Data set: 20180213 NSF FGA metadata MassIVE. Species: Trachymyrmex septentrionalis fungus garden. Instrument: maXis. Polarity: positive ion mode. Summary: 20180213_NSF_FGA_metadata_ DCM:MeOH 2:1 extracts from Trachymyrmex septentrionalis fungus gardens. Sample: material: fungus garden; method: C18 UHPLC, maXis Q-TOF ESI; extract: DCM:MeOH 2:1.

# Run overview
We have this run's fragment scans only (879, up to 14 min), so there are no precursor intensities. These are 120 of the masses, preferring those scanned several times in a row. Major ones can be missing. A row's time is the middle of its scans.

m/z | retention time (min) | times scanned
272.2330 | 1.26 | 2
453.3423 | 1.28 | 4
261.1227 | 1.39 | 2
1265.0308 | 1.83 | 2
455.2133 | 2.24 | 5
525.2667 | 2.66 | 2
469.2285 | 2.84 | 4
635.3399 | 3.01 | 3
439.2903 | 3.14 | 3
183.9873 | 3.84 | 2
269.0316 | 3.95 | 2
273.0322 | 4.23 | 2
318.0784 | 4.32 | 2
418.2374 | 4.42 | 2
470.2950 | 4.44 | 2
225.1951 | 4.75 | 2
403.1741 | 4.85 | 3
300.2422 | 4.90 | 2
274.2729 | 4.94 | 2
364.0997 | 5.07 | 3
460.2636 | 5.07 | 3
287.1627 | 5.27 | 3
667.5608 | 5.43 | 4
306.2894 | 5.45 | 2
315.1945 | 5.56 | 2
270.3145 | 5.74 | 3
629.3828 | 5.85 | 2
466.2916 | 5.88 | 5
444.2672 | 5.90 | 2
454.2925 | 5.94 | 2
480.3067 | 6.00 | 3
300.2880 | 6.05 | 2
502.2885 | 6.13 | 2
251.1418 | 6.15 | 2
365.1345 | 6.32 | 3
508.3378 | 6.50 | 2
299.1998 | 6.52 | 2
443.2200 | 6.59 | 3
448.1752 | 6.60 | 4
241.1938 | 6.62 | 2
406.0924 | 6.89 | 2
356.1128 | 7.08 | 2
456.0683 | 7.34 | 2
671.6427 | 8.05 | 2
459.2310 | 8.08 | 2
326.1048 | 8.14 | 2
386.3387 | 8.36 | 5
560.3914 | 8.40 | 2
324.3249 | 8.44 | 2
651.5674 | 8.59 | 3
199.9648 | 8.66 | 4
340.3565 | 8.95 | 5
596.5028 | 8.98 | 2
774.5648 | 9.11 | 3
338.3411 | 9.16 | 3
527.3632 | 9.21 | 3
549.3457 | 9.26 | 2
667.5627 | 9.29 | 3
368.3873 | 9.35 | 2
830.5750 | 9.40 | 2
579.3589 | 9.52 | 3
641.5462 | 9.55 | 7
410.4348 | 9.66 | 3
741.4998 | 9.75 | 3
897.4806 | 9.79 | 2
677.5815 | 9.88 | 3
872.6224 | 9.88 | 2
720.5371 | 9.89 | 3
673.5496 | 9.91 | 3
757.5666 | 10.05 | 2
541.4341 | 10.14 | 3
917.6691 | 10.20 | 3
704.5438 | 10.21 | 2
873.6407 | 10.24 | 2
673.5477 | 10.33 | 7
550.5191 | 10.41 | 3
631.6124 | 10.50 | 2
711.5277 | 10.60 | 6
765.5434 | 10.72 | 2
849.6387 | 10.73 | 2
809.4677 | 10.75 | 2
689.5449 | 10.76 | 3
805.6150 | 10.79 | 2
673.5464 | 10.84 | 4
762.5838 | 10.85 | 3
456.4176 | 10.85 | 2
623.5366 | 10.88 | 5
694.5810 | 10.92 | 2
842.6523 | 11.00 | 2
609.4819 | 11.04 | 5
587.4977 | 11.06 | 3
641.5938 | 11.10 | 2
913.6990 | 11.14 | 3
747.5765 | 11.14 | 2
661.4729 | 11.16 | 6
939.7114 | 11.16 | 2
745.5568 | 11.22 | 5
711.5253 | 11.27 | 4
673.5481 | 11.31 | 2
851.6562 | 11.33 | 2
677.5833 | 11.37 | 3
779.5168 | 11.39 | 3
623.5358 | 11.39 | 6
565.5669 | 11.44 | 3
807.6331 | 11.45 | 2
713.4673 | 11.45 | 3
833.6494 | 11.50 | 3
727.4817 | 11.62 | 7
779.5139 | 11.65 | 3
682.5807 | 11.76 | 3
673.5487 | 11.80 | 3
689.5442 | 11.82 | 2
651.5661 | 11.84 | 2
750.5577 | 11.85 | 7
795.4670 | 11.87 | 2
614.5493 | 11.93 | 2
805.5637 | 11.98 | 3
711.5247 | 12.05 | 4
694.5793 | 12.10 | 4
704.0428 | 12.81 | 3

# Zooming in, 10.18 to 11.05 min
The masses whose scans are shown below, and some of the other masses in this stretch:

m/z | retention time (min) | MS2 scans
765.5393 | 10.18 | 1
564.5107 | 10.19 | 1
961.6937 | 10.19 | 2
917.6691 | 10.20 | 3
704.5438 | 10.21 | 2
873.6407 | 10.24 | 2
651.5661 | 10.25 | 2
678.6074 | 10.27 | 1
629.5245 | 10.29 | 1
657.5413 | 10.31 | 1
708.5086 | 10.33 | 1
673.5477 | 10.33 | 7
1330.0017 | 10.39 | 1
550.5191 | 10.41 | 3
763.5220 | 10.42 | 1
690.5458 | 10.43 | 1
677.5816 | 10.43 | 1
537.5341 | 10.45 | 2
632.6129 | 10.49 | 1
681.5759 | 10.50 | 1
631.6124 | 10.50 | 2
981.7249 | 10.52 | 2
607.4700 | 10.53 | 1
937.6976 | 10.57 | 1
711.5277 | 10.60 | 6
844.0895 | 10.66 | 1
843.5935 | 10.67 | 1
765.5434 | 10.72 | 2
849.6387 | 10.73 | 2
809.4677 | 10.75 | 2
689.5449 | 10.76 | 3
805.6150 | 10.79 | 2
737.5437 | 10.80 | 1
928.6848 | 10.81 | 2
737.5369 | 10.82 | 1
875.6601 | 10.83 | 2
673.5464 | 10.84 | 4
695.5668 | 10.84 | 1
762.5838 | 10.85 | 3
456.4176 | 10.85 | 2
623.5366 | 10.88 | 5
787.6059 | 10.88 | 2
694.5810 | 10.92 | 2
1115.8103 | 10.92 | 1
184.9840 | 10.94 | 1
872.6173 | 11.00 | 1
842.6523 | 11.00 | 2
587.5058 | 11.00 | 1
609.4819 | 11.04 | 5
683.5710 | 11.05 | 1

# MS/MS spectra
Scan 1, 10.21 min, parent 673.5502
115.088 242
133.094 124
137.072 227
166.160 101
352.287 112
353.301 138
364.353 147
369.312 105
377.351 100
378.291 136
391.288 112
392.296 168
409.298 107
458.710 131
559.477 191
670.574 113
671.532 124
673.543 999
C39H74N2NaO5+; most likely C39H74N2O5 as [M+Na]+. No structure assigned. Estimated probability 0.92. Likely class: Carboxylic acids and derivatives. Another ion of the same compound would help confirm this.
Peaks: m/z 137.072 C7H9N2O+; m/z 353.301 C20H42NaO3+; m/z 364.353 C22H47NNaO+; m/z 673.543 C39H74N2NaO5+ (precursor)

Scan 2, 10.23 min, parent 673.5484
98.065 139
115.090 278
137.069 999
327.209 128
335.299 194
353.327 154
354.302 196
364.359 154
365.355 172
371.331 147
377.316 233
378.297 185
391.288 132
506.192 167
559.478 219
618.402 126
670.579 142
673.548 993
C39H74N2NaO5+; most likely C39H74N2O5 as [M+Na]+. No structure assigned. Estimated probability 0.92. Likely class: Carboxylic acids and derivatives. Another ion of the same compound would help confirm this.
Peaks: m/z 137.069 C5H10N2NaO+; m/z 364.359 C24H46NO+; m/z 371.331 C26H43O+; m/z 673.548 C39H74N2NaO5+ (precursor)

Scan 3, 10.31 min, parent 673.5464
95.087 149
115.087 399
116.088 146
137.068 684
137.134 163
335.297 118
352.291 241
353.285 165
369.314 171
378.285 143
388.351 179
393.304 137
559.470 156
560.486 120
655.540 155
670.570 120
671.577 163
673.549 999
C39H74N2NaO5+; most likely C39H74N2O5 as [M+Na]+. No structure assigned. Estimated probability 0.89. Likely class: Carboxylic acids and derivatives. Another ion of the same compound would help confirm this.
Peaks: m/z 115.087 C5H11N2O+; m/z 137.068 C5H10N2NaO+; m/z 353.285 C25H37O+; m/z 388.351 C24H47NNaO+; m/z 655.540 C39H72N2NaO4+ (loss of H2O); m/z 673.549 C39H74N2NaO5+ (precursor)

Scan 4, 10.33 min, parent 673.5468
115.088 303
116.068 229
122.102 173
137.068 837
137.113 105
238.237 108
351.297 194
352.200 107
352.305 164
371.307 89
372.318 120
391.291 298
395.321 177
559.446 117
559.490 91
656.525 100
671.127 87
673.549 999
C39H74N2NaO5+; most likely C39H74N2O5 as [M+Na]+. No structure assigned. Estimated probability 0.89. Likely class: Carboxylic acids and derivatives. Another ion of the same compound would help confirm this.
Peaks: m/z 137.068 C5H10N2NaO+; m/z 391.291 C21H40N2NaO3+; m/z 395.321 C21H44N2NaO3+; m/z 656.525 C39H71NNaO5+ (loss of NH3); m/z 673.549 C39H74N2NaO5+ (precursor)

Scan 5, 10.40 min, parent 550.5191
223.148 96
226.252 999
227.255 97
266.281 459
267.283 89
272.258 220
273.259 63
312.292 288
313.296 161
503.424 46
Candidate ion formulas, none certain: C35H68NO3+, score 0.76. Top candidate: [M+H]+ of C35H67NO3. Under C35H68NO3+: assigned product ions: 273.259 C20H33+, 272.258 C16H34NO2+, 266.281 C18H36N+, 226.252 C15H32N+. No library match.

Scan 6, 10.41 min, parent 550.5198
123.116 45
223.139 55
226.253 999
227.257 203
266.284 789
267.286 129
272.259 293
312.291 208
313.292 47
Candidate ion formulas, none certain: C35H68NO3+, score 0.74. Top candidate: [M+H]+ of C35H67NO3. Under C35H68NO3+: fragments: 312.291 C19H38NO2+, 272.259 C16H34NO2+, 266.284 C18H36N+, 226.253 C15H32N+, 123.116 C9H15+. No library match.

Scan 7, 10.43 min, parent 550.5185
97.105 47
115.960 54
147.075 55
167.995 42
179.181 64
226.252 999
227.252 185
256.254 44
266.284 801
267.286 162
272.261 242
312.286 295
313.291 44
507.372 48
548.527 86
Candidate ion formulas, none certain: C35H68NO3+, score 0.17. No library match.

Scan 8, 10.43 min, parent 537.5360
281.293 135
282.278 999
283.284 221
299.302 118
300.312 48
Tentatively N-[2-(hexadecanoylamino)ethyl]hexadecanamide, CCCCCCCCCCCCCCCC(=O)NCCNC(=O)CCCCCCCCCCCCCCC or a related isomer (C34H68N2O2, [M+H]+). Estimated probability 0.67. Likely class: Fatty Acyls.
Peaks: m/z 281.293 C18H37N2+; m/z 282.278 C18H36NO+

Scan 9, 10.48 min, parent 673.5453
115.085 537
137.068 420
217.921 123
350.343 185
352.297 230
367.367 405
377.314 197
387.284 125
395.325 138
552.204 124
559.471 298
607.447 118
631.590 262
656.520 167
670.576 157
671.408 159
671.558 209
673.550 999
Best ion formula, uncertain: C39H74N2NaO5+. Another ion of the same compound would help confirm this. Estimated probability 0.51.
Peaks: m/z 137.068 C5H10N2NaO+; m/z 350.343 C23H44NO+; m/z 367.367 C23H47N2O+; m/z 656.520 C39H71NNaO5+ (loss of NH3); m/z 673.550 C39H74N2NaO5+ (precursor)

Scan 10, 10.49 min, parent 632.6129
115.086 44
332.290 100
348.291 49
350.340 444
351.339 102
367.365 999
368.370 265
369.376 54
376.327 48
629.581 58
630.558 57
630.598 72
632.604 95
Tentatively N-[5-[[(Z)-octadec-9-enoyl]amino]pentyl]octadec-9-enamide, CCCCCCCCC=CCCCCCCCC(=O)NCCCCCNC(=O)CCCCCCCC=CCCCCCCCC or a related isomer (C41H78N2O2, [M+H]+). Estimated probability 0.51. Likely class: Fatty Acyls. The selected precursor is its M+1 isotope peak.

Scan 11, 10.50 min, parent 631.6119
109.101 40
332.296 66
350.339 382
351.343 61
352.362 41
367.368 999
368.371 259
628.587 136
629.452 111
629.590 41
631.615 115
Tentatively N-[5-[[(Z)-octadec-9-enoyl]amino]pentyl]octadec-9-enamide, CCCCCCCCC=CCCCCCCCC(=O)NCCCCCNC(=O)CCCCCCCC=CCCCCCCCC or a related isomer (C41H78N2O2, [M+H]+). Estimated probability 0.59. Likely class: Fatty Acyls.
Peaks: m/z 109.101 C8H13+; m/z 332.296 C22H38NO+; m/z 350.339 C23H44NO+; m/z 367.368 C23H47N2O+; m/z 631.615 C41H79N2O2+ (precursor)

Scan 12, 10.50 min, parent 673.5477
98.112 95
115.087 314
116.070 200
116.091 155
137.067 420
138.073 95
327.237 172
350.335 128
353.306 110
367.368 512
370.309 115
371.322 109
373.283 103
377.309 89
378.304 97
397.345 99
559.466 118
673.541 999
Best ion formula, uncertain: C39H74N2NaO5+. Another ion of the same compound would help confirm this. Estimated probability 0.68.
Peaks: m/z 115.087 C5H11N2O+; m/z 116.070 C5H10NO2+; m/z 137.067 C5H10N2NaO+; m/z 353.306 C22H41O3+; m/z 367.368 C23H47N2O+; m/z 373.283 C21H38N2NaO2+; m/z 397.345 C26H46NaO+; m/z 673.541 C39H74N2NaO5+ (precursor)

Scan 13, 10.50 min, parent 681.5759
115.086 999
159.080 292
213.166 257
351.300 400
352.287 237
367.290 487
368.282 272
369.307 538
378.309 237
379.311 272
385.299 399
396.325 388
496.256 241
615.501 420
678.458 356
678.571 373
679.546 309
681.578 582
Best ion formula, uncertain: C40H77N2O6+.

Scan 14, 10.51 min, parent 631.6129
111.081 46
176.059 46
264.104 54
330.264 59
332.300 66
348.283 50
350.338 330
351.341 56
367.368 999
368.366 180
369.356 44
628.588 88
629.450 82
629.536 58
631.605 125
Tentatively N-[5-[[(Z)-octadec-9-enoyl]amino]pentyl]octadec-9-enamide, CCCCCCCCC=CCCCCCCCC(=O)NCCCCCNC(=O)CCCCCCCC=CCCCCCCCC or a related isomer (C41H78N2O2, [M+H]+). Estimated probability 0.57.
Peaks: m/z 111.081 C7H11O+; m/z 350.338 C23H44NO+; m/z 367.368 C23H47N2O+; m/z 631.605 C41H79N2O2+ (precursor)

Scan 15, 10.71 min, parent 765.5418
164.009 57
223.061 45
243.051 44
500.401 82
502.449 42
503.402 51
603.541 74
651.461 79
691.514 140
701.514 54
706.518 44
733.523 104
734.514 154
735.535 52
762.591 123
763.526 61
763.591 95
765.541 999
Losses from the precursor: CH2O to 735.535. No formula scored well. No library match.

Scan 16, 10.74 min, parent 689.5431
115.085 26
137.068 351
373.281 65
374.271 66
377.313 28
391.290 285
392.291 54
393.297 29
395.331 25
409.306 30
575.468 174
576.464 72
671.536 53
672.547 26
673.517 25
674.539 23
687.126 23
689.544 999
Losses from the precursor: H2O to 671.536. Fragments with one fitting formula: 115.085 C5H11N2O+. Candidate ion formulas, none certain: C41H73N2O6+, score 0.11. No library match.

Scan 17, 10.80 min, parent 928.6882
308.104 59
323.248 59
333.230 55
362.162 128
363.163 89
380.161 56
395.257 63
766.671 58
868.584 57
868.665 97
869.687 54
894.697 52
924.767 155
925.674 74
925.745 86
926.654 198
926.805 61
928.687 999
Losses from the precursor: H2S to 894.697, C2H4O2 to 868.665. No formula scored well. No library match.

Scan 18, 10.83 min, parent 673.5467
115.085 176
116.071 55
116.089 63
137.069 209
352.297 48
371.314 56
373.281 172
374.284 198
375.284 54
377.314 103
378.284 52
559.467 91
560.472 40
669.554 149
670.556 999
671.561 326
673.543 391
Fragments with one fitting formula: 116.071 C5H10NO2+, 115.085 C5H11N2O+. No formula scored well. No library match.

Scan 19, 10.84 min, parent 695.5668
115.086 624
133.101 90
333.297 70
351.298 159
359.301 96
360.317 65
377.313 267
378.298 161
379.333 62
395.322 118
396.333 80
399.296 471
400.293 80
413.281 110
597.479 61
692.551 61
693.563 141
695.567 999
Fragments with one fitting formula: 133.101 C10H13+, 115.086 C5H11N2O+. No formula scored well. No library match.

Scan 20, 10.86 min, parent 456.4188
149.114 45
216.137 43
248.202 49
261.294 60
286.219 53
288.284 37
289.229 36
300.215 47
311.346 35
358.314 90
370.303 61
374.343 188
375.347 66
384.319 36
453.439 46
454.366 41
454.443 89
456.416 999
Best ion formula, uncertain: C31H54NO+.

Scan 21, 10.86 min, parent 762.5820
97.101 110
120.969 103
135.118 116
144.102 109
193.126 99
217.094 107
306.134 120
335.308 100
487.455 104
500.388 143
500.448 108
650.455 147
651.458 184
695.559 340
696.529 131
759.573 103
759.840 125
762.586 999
Fragments with one fitting formula: 144.102 C7H14NO2+, 97.101 C7H13+. No formula scored well. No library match.

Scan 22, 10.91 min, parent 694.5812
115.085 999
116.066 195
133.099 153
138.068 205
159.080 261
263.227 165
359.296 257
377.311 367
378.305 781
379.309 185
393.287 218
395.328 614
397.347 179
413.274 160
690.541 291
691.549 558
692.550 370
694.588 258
No formula scored well. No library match.

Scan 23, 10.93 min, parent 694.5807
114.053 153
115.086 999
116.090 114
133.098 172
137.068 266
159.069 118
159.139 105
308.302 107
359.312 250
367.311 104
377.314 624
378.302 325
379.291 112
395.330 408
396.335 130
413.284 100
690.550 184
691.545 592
Fragments with one fitting formula: 159.139 C9H19O2+, 115.086 C5H11N2O+. No formula scored well. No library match.

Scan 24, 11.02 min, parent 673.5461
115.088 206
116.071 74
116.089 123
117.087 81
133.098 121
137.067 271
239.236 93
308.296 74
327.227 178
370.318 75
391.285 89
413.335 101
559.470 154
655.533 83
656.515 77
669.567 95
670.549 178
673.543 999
Losses from the precursor: H2O to 655.533. Fragments with one fitting formula: 116.071 C5H10NO2+. No formula scored well. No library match.

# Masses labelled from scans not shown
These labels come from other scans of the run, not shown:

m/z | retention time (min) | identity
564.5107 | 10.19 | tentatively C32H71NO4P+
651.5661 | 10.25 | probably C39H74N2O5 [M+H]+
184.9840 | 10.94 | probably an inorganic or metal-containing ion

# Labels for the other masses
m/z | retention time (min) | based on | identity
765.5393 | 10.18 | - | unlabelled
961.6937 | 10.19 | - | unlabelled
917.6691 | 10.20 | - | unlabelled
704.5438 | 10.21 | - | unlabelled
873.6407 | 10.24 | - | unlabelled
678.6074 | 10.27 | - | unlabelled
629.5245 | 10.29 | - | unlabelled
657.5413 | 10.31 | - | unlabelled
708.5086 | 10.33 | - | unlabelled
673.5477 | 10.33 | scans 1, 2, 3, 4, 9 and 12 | probably C39H74N2O5 [M+Na]+
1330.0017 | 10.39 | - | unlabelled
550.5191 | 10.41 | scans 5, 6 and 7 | unlabelled
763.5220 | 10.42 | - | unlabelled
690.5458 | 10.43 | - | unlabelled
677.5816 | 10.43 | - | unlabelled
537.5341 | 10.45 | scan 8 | tentatively N-[2-(hexadecanoylamino)ethyl]hexadecanamide or an isomer, C34H68N2O2 [M+H]+, usually a lab contaminant
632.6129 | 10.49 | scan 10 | perhaps an isotope peak of C41H79N2O2+
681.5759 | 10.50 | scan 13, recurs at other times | tentatively C40H77N2O6+ (perhaps background, or a peak's tail)
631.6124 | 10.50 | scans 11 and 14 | tentatively N-[5-[[(Z)-octadec-9-enoyl]amino]pentyl]octadec-9-enamide or an isomer, C41H78N2O2 [M+H]+, usually a lab contaminant
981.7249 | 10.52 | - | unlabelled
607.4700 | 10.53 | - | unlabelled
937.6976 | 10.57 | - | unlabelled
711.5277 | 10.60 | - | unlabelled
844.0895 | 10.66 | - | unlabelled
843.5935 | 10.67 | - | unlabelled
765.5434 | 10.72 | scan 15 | unlabelled
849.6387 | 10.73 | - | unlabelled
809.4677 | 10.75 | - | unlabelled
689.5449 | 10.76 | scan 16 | unlabelled
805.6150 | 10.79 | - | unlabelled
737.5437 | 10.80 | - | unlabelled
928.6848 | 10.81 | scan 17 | unlabelled
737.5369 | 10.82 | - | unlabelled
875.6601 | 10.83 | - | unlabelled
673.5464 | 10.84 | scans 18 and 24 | unlabelled
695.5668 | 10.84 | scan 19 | unlabelled
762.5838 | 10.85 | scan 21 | unlabelled
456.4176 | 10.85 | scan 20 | tentatively C31H54NO+
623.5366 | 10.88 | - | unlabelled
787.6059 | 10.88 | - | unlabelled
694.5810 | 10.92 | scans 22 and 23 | unlabelled
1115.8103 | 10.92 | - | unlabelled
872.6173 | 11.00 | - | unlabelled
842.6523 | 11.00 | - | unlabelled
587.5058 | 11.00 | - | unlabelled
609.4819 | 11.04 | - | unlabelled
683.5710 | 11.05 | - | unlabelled